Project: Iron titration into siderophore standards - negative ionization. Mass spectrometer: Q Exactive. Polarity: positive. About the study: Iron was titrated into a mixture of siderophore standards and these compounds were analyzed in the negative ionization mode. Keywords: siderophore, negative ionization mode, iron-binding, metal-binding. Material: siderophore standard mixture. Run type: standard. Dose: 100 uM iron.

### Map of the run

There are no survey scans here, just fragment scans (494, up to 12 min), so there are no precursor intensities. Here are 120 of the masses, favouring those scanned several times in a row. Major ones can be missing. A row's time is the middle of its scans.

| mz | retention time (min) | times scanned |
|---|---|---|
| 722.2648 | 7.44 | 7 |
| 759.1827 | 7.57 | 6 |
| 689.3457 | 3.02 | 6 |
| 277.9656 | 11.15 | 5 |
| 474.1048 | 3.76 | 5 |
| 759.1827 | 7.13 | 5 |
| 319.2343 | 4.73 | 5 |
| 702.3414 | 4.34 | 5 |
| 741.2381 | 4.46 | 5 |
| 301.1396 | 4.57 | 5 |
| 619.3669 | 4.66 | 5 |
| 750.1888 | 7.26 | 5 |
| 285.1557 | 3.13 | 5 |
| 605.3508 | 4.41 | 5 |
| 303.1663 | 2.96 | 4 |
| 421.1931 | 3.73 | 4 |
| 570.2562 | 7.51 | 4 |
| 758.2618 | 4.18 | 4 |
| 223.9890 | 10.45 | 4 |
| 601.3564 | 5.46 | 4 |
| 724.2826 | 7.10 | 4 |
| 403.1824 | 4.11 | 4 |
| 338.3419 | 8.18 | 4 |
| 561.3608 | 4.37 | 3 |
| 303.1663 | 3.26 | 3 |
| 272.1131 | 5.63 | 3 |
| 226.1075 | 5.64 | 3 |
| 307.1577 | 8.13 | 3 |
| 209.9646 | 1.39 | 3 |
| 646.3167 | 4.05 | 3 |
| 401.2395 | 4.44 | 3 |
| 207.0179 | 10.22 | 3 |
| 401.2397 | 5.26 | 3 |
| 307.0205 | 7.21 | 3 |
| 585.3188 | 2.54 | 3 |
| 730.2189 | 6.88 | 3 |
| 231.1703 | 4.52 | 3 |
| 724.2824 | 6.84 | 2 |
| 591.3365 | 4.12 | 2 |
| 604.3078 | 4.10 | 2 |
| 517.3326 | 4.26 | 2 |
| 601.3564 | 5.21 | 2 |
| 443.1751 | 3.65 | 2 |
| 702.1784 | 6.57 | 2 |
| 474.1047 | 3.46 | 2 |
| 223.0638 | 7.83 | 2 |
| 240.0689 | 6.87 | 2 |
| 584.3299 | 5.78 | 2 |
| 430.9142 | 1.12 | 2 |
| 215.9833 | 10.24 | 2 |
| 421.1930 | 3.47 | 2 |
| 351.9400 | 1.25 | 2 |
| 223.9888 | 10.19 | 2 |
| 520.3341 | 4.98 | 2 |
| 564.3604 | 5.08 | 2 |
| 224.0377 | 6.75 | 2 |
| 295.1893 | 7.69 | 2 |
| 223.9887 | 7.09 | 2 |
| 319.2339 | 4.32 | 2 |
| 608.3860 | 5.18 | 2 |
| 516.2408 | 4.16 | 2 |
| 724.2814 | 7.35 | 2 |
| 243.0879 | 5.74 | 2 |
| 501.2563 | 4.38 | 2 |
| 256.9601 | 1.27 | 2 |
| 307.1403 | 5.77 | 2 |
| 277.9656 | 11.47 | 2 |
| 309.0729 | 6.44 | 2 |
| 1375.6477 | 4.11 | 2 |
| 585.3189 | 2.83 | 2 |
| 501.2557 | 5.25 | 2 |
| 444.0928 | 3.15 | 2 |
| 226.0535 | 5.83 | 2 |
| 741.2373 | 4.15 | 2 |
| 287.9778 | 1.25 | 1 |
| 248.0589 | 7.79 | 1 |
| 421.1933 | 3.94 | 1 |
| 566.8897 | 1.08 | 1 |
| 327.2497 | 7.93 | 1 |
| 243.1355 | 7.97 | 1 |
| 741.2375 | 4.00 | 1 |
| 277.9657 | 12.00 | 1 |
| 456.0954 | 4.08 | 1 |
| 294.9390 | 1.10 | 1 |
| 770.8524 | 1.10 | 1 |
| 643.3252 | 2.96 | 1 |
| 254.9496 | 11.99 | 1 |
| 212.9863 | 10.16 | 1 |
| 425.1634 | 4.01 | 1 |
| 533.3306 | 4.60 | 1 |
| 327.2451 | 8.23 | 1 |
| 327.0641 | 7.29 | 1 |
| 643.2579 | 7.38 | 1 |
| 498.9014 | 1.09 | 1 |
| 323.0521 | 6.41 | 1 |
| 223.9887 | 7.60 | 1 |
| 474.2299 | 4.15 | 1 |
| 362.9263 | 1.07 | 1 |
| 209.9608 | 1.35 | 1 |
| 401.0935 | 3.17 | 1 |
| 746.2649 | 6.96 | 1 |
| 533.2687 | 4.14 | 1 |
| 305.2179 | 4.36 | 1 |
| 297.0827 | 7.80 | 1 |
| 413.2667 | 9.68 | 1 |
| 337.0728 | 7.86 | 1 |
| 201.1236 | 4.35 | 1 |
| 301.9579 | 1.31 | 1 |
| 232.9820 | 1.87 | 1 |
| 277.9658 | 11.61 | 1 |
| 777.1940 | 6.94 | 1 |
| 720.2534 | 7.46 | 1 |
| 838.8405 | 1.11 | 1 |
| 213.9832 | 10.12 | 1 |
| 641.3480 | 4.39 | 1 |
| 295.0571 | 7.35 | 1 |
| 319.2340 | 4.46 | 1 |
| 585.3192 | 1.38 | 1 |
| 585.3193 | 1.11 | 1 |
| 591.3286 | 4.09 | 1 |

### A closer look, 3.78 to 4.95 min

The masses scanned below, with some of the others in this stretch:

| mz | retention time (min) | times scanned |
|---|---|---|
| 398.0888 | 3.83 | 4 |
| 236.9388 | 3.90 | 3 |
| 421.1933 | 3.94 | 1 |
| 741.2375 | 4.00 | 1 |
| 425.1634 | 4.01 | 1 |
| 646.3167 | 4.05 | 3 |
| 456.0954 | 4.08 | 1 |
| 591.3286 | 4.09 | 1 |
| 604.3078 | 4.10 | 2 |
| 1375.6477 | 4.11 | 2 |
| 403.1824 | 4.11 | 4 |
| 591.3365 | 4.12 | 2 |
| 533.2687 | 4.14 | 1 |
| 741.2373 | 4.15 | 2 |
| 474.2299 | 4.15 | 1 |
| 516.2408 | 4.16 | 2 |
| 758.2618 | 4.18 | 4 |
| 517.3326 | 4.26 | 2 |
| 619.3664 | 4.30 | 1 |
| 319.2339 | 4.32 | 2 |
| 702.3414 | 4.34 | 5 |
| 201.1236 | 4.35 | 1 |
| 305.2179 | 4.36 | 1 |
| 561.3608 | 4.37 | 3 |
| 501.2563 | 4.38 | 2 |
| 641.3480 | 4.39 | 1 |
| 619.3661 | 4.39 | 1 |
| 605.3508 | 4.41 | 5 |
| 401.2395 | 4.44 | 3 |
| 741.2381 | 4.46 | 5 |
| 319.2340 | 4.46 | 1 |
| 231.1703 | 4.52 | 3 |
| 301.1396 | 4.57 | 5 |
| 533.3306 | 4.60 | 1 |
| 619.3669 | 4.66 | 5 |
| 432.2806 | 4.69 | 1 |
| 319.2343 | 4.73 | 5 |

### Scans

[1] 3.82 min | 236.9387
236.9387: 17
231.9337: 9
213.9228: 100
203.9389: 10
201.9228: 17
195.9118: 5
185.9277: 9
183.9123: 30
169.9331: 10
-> Reads as inorganic or metal-containing ion. (p = 0.80)

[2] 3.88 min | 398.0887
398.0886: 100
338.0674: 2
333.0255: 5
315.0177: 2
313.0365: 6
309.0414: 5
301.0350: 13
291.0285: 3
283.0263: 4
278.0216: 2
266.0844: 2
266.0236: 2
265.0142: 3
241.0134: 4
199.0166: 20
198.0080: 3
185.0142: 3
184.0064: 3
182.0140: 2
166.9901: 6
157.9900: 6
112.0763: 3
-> Losses from the precursor: C2H4O2 to 338.0674. Low-mass fragments fit 112.0763 C6H10NO+.

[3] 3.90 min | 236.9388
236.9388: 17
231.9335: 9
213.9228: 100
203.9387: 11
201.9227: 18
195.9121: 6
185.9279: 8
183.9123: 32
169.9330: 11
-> Reads as inorganic or metal-containing ion. (p = 0.80)

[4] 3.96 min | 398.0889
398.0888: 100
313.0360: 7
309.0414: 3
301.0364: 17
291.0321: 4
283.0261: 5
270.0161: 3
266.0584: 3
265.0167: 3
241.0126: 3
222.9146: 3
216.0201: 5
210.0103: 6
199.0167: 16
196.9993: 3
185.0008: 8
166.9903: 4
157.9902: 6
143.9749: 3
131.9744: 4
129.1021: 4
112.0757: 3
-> Low-mass fragments fit 129.1021 C6H13N2O+, 112.0757 C6H10NO+.

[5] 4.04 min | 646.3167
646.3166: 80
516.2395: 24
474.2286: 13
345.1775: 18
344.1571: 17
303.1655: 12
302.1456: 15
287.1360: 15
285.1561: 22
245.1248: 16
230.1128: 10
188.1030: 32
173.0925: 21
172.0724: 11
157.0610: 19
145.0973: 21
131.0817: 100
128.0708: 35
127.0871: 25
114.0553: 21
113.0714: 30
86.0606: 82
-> Best ion formula, uncertain: C25H44N9O11+. (p = 0.69).
Peak assignments:
  86.0606 C4H8NO+
  113.0714 C5H9N2O+
  114.0553 C5H8NO2+
  127.0871 C6H11N2O+
  128.0708 C6H10NO2+
  131.0817 C5H11N2O2+
  145.0973 C6H13N2O2+
  157.0610 C6H9N2O3+
  172.0724 C6H10N3O3+
  173.0925 C7H13N2O3+
  188.1030 C7H14N3O3+
  230.1128 C7H14N6O3+•
  245.1248 C9H17N4O4+
  285.1561 C12H21N4O4+
  303.1655 C10H21N7O4+•
  344.1571 C13H22N5O6+
  345.1775 C14H25N4O6+
  516.2395 C15H34N9O11+
  646.3166 C25H44N9O11+ (precursor)

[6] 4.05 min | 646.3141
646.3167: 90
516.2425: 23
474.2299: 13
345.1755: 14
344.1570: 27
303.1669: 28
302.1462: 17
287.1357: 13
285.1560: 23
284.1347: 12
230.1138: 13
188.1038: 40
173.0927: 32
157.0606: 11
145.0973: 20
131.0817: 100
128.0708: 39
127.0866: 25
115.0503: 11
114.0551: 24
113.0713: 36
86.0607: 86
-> Best ion formula, uncertain: C25H44N9O11+. (p = 0.69).
Peak assignments:
  86.0607 C4H8NO+
  113.0713 C5H9N2O+
  114.0551 C5H8NO2+
  115.0503 C4H7N2O2+
  127.0866 C6H11N2O+
  128.0708 C6H10NO2+
  131.0817 C5H11N2O2+
  145.0973 C6H13N2O2+
  157.0606 C6H9N2O3+
  173.0927 C7H13N2O3+
  188.1038 C7H14N3O3+
  230.1138 C9H16N3O4+
  284.1347 C10H22NO8+
  285.1560 C12H21N4O4+
  302.1462 C11H20N5O5+
  303.1669 C12H23N4O5+
  344.1570 C13H22N5O6+
  345.1755 C13H29O10+
  474.2299 C18H32N7O8+
  516.2425 C20H34N7O9+
  646.3167 C25H44N9O11+ (precursor)

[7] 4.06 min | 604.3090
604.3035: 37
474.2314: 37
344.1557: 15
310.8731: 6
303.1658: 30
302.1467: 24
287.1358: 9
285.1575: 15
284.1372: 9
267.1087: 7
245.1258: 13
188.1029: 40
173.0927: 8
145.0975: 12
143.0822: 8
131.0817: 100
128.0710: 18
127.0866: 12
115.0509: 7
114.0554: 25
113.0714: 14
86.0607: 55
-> Low-mass fragments fit 173.0927 C7H13N2O3+, 145.0975 C6H13N2O2+, 143.0822 C6H11N2O2+, 131.0817 C5H11N2O2+, 128.0710 C6H10NO2+, 127.0866 C6H11N2O+, 114.0554 C5H8NO2+, 113.0714 C5H9N2O+, 86.0607 C4H8NO+.

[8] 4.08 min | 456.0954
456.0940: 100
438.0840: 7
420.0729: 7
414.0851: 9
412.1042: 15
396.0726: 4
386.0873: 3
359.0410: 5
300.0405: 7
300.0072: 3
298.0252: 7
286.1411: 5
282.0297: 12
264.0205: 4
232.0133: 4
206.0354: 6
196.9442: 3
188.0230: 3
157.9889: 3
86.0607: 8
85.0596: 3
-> Formula C15H15ClFN9O5 ([M+H]+), rings plus double bonds: 12. No structure assigned.
Peak assignments:
  86.0607 C4H8NO+
  286.1411 C13H16N7O+
  386.0873 C15H13ClN9O2+
  396.0726 C13H12ClFN9O3+ (C2H4O2 lost)
  412.1042 C14H16ClFN9O3+ (CO2 lost)
  414.0851 C13H14ClFN9O4+ (C2H2O lost)
  420.0729 C15H12ClFN9O3+ (2 H2O lost)
  438.0840 C15H14ClFN9O4+ (H2O lost)
  456.0940 C15H16ClFN9O5+ (precursor)

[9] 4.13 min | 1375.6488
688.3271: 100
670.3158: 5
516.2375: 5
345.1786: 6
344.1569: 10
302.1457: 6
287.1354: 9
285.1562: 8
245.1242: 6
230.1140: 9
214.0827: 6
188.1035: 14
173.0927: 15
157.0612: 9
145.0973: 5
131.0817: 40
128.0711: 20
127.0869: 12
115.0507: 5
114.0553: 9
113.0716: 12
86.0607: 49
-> Possibly a dimer of the ion at 688.3271. Low-mass fragments fit 173.0927 C7H13N2O3+, 157.0612 C6H9N2O3+, 145.0973 C6H13N2O2+, 131.0817 C5H11N2O2+, 128.0711 C6H10NO2+, 127.0869 C6H11N2O+, 114.0553 C5H8NO2+.

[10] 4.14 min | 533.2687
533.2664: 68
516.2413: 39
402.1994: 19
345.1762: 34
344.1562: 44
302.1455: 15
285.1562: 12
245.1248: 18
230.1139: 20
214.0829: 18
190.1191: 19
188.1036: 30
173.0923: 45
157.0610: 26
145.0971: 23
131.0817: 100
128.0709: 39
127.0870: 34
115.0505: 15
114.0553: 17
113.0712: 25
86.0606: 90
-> C20H37N8O9+; most likely C20H36N8O9 as [M+H]+. No structure assigned. (p = 0.79). Likely class: Carboxylic acids and derivatives.
Peak assignments:
  86.0606 C4H8NO+
  113.0712 C5H9N2O+
  114.0553 C5H8NO2+
  115.0505 C4H7N2O2+
  127.0870 C6H11N2O+
  128.0709 C6H10NO2+
  131.0817 C5H11N2O2+
  145.0971 C6H13N2O2+
  157.0610 C6H9N2O3+
  173.0923 C7H13N2O3+
  188.1036 C7H14N3O3+
  190.1191 C7H16N3O3+
  230.1139 C9H16N3O4+
  245.1248 C9H17N4O4+
  285.1562 C12H21N4O4+
  344.1562 C13H22N5O6+
  345.1762 C12H23N7O5+•
  402.1994 C16H28N5O7+
  516.2413 C20H34N7O9+ (NH3 lost)
  533.2664 C20H37N8O9+ (precursor)

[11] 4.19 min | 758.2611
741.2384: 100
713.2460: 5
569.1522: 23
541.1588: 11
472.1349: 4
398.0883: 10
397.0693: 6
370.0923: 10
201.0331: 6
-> Unassigned.

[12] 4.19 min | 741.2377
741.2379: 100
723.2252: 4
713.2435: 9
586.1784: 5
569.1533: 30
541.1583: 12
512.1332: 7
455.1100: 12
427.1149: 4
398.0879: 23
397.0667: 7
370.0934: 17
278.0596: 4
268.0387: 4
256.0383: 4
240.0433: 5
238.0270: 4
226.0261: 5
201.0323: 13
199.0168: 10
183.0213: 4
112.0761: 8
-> Losses from the precursor: CO to 713.2435. Low-mass fragments fit 112.0761 C6H10NO+.

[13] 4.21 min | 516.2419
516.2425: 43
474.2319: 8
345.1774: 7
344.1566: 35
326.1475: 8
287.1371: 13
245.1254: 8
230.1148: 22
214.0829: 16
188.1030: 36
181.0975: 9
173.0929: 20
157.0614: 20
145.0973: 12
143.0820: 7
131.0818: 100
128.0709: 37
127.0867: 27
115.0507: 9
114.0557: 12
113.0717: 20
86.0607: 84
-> Appears at about the same time as scan 10, and together they fit one molecule, C20H36N8O9, as [M+H]+ there and [M+H-NH3]+ here. The ion is then C20H34N7O9+.
Chance of each structure for C20H33N7O9 [M+H]+:
  CC(=O)N(O)CCCC1NC(=O)CNC(=O)CNC(=O)CNC(=O)C(CCCN(O)C(C)=O)NC1=O (in silico), p=0.11
  none of these, p=0.89
Peak assignments:
  86.0607 C4H8NO+
  113.0717 C5H9N2O+
  114.0557 C5H8NO2+
  115.0507 C4H7N2O2+
  127.0867 C6H11N2O+
  128.0709 C6H10NO2+
  131.0818 C5H11N2O2+
  143.0820 C6H11N2O2+
  145.0973 C6H13N2O2+
  157.0614 C6H9N2O3+
  173.0929 C7H13N2O3+
  181.0975 C9H13N2O2+
  188.1030 C7H14N3O3+
  214.0829 C8H12N3O4+
  245.1254 C9H17N4O4+
  287.1371 C13H21NO6+•
  344.1566 C13H22N5O6+
  345.1774 C14H25N4O6+
  474.2319 C18H32N7O8+ (C2H2O lost)
  516.2425 C20H34N7O9+ (precursor)

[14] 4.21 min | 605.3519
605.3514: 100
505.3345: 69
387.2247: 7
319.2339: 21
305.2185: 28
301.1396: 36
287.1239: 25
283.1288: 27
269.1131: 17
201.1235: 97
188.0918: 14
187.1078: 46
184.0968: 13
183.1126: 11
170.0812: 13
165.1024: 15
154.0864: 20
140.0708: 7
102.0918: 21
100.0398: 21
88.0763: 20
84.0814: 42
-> [M+H]+ of C26H48N6O10; a weak lead is NCCCCN(O)C(=O)CCC(=O)NCCCCCN(O)C(=O)CCC(=O)NCCCCCN(O)C(=O)CCC(=O)O or something close to it. (p = 0.52). Likely class: Fatty Acyls.
Chance of each structure for C26H48N6O10 [M+H]+:
  NCCCCN(O)C(=O)CCC(=O)NCCCCCN(O)C(=O)CCC(=O)NCCCCCN(O)C(=O)CCC(=O)O, p=0.28
  NCCCCCN(O)C(=O)CCC(=O)NCCCCCN(O)C(=O)CCC(=O)NCCCCN(O)C(=O)CCC(=O)O, p=0.24
  NCCCCCN(O)C(=O)CCC(=O)NCCCCN(O)C(=O)CCC(=O)NCCCCCN(O)C(=O)CCC(=O)O, p=0.06
  none of these, p=0.42
Peak assignments:
  84.0814 C5H10N+
  88.0763 C4H10NO+
  100.0398 C4H6NO2+
  102.0918 C5H12NO+
  140.0708 C7H10NO2+
  154.0864 C8H12NO2+
  165.1024 C9H13N2O+
  170.0812 C8H12NO3+
  183.1126 C9H15N2O2+
  184.0968 C9H14NO3+
  187.1078 C8H15N2O3+
  188.0918 C8H14NO4+
  201.1235 C9H17N2O3+
  269.1131 C12H17N2O5+
  283.1288 C13H19N2O5+
  287.1239 C12H19N2O6+
  301.1396 C13H21N2O6+
  305.2185 C13H29N4O4+
  319.2339 C14H31N4O4+
  387.2247 C17H31N4O6+
  505.3345 C22H45N6O7+
  605.3514 C26H49N6O10+ (precursor)

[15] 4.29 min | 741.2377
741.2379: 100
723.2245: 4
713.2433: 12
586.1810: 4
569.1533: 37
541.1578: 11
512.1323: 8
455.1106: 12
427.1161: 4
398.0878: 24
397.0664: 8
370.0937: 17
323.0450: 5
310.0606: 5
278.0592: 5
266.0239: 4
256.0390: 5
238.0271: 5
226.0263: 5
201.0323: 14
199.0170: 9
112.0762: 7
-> Losses from the precursor: CO to 713.2433. Low-mass fragments fit 112.0762 C6H10NO+.

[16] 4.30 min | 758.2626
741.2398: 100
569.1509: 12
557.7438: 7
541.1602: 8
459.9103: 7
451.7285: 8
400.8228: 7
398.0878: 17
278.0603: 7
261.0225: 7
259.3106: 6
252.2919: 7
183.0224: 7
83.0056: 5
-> Formula candidates: C37H43F2N3O10P+ 0.08.

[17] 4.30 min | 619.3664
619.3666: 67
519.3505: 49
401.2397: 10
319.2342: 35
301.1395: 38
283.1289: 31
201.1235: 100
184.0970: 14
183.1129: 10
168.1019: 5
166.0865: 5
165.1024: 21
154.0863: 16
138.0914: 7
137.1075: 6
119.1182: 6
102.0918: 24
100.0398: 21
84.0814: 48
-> [M+H]+ of C27H50N6O10; best candidate, uncertain: Desferrioxamine G1, NCCCCCN(O)C(=O)CCC(O)=NCCCCCN(O)C(=O)CCC(O)=NCCCCCN(O)C(=O)CCC(=O)O. (p = 0.60). Likely class: Fatty Acyls.
Chance of each structure for C27H50N6O10 [M+H]+:
  Desferrioxamine G1, NCCCCCN(O)C(=O)CCC(O)=NCCCCCN(O)C(=O)CCC(O)=NCCCCCN(O)C(=O)CCC(=O)O, p=0.60
  none of these, p=0.40
Peak assignments:
  84.0814 C5H10N+
  100.0398 C4H6NO2+
  102.0918 C5H12NO+
  119.1182 C5H15N2O+
  137.1075 C8H13N2+
  138.0914 C8H12NO+
  154.0863 C8H12NO2+
  165.1024 C9H13N2O+
  166.0865 C9H12NO2+
  168.1019 C9H14NO2+
  183.1129 C9H15N2O2+
  184.0970 C9H14NO3+
  201.1235 C9H17N2O3+
  283.1289 C13H19N2O5+
  301.1395 C13H21N2O6+
  319.2342 C14H31N4O4+
  519.3505 C23H47N6O7+
  619.3666 C27H51N6O10+ (precursor)

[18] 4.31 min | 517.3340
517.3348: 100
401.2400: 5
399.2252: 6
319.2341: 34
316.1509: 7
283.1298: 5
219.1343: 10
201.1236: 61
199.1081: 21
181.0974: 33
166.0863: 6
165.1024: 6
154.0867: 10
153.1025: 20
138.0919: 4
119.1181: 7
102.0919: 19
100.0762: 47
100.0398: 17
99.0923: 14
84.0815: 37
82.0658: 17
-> [M+H]+ of C23H44N6O7; a weak lead is abloxime / IC202C, NCCCCCN(O)C(=O)CCC(=O)NCCCCCN(O)C(=O)CCC(=O)NCCCCC=NO or something close to it. (p = 0.65).
Chance of each structure for C23H44N6O7 [M+H]+:
  abloxime / IC202C, NCCCCCN(O)C(=O)CCC(=O)NCCCCCN(O)C(=O)CCC(=O)NCCCCC=NO, p=0.21
  none of these, p=0.79
Peak assignments:
  82.0658 C5H8N+
  84.0815 C5H10N+
  99.0923 C5H11N2+
  100.0398 C4H6NO2+
  100.0762 C5H10NO+
  102.0919 C5H12NO+
  119.1181 C5H15N2O+
  138.0919 C8H12NO+
  153.1025 C8H13N2O+
  154.0867 C8H12NO2+
  165.1024 C9H13N2O+
  166.0863 C9H12NO2+
  181.0974 C9H13N2O2+
  199.1081 C9H15N2O3+
  201.1236 C9H17N2O3+
  219.1343 C9H19N2O4+
  316.1509 C13H22N3O6+
  319.2341 C14H31N4O4+
  399.2252 C18H31N4O6+
  401.2400 C18H33N4O6+
  517.3348 C23H45N6O7+ (precursor)

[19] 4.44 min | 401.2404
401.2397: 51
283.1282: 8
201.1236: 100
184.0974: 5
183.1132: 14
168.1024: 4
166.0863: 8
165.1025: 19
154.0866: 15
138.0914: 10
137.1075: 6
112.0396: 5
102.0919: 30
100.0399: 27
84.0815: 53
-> Ion formula C18H33N4O6+; adduct and structure open. (p = 1.00). Likely class: Macrolactams.
Peak assignments:
  84.0815 C5H10N+
  100.0399 C4H6NO2+
  102.0919 C5H12NO+
  112.0396 C5H6NO2+
  137.1075 C8H13N2+
  138.0914 C8H12NO+
  154.0866 C8H12NO2+
  165.1025 C9H13N2O+
  166.0863 C9H12NO2+
  168.1024 C9H14NO2+
  183.1132 C9H15N2O2+
  184.0974 C9H14NO3+
  201.1236 C9H17N2O3+
  401.2397 C18H33N4O6+ (precursor)

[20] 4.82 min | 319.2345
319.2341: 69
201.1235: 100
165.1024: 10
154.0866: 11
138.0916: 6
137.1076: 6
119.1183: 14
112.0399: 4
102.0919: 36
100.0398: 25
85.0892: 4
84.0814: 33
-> C14H31N4O4+; most likely C14H30N4O4 as [M+H]+. No structure assigned. (p = 0.93).
Chance of each structure for C14H30N4O4 [M+H]+:
  NCCCCCN(O)C(=O)CCC(=O)NCCCCCNO (in silico), p=0.17
  NCCCCCN(O)C(=O)CCC(=O)N(O)CCCCCN (in silico), p=0.04
  none of these, p=0.79
Peak assignments:
  84.0814 C5H10N+
  100.0398 C4H6NO2+
  102.0919 C5H12NO+
  112.0399 C5H6NO2+
  119.1183 C5H15N2O+
  137.1076 C8H13N2+
  138.0916 C8H12NO+
  154.0866 C8H12NO2+
  165.1024 C9H13N2O+
  201.1235 C9H17N2O3+
  319.2341 C14H31N4O4+ (precursor)

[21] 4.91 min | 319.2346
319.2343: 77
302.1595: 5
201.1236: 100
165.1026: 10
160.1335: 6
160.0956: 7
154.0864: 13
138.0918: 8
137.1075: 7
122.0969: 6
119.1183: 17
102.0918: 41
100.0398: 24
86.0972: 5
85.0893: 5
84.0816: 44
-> C14H31N4O4+; most likely C14H30N4O4 as [M+H]+. No structure assigned. (p = 0.93).
Chance of each structure for C14H30N4O4 [M+H]+:
  NCCCCCN(O)C(=O)CCC(=O)NCCCCCNO (in silico), p=0.17
  NCCCCCN(O)C(=O)CCC(=O)N(O)CCCCCN (in silico), p=0.04
  none of these, p=0.79
Peak assignments:
  84.0816 C5H10N+
  86.0972 C5H12N+
  100.0398 C4H6NO2+
  102.0918 C5H12NO+
  119.1183 C5H15N2O+
  122.0969 C8H12N+
  137.1075 C8H13N2+
  138.0918 C8H12NO+
  154.0864 C8H12NO2+
  160.1335 C8H18NO2+
  165.1026 C9H13N2O+
  201.1236 C9H17N2O3+
  319.2343 C14H31N4O4+ (precursor)

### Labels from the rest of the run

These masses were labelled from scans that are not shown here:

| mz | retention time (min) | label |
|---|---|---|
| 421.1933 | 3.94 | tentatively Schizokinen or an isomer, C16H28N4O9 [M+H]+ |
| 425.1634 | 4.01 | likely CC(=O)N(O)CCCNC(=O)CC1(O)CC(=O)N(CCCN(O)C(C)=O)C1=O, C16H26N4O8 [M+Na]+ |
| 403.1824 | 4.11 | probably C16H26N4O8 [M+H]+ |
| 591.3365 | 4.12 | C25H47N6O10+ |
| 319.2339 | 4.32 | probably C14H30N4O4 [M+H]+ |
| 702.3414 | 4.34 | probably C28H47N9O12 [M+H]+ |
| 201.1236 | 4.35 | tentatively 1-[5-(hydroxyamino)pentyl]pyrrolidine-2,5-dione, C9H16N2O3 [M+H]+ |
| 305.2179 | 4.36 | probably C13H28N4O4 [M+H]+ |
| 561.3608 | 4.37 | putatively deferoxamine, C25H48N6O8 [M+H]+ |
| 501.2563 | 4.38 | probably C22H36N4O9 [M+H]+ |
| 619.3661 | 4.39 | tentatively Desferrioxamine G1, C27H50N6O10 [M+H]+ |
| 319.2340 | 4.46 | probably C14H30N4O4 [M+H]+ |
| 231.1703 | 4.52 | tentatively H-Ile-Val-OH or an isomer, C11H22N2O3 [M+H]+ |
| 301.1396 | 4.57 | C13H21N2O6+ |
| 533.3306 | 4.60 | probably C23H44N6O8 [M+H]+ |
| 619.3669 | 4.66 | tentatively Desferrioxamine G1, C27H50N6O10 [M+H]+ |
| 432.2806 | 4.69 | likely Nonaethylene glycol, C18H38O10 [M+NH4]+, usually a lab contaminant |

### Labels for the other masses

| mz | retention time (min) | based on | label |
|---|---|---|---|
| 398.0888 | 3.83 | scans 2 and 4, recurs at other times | no label (perhaps background, or a peak's tail) |
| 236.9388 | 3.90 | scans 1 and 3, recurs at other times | probably an inorganic or metal-containing ion (perhaps background, or a peak's tail) |
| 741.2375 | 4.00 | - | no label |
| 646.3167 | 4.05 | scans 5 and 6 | tentatively C25H44N9O11+ |
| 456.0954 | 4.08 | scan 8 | probably C15H15ClFN9O5 [M+H]+ |
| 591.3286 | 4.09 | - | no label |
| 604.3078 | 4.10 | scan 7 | no label |
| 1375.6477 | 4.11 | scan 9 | no label |
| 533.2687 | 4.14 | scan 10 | probably C20H36N8O9 [M+H]+ |
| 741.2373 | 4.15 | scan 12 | no label |
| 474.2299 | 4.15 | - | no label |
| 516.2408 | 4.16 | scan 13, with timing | probably [M+H-NH3]+ of the molecule that gives 533.2687 (C20H36N8O9) |
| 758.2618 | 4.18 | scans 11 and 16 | no label |
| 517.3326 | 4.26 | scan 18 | tentatively abloxime / IC202C or an isomer, C23H44N6O7 [M+H]+ |
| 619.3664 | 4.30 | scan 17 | tentatively Desferrioxamine G1, C27H50N6O10 [M+H]+ |
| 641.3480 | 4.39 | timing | probably [M+Na]+ of the molecule that gives 619.3661 (tentatively Desferrioxamine G1) |
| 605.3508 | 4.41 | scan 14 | tentatively NCCCCN(O)C(=O)CCC(=O)NCCCCCN(O)C(=O)CCC(=O)NCCCCCN(O)C(=O)CCC(=O)O or an isomer, C26H48N6O10 [M+H]+ |
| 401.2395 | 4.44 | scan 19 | C18H33N4O6+ |
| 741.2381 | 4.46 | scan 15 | no label |
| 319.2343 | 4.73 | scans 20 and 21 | probably C14H30N4O4 [M+H]+ |

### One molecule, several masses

- At 4.14 min, 2 masses probably come from one molecule, C20H36N8O9: 533.2687 [M+H]+ and 516.2408 [M+H-NH3]+.
- At 4.39 min, 2 masses probably come from one molecule, tentatively Desferrioxamine G1 (C27H50N6O10): 619.3661 [M+H]+ and 641.3480 [M+Na]+.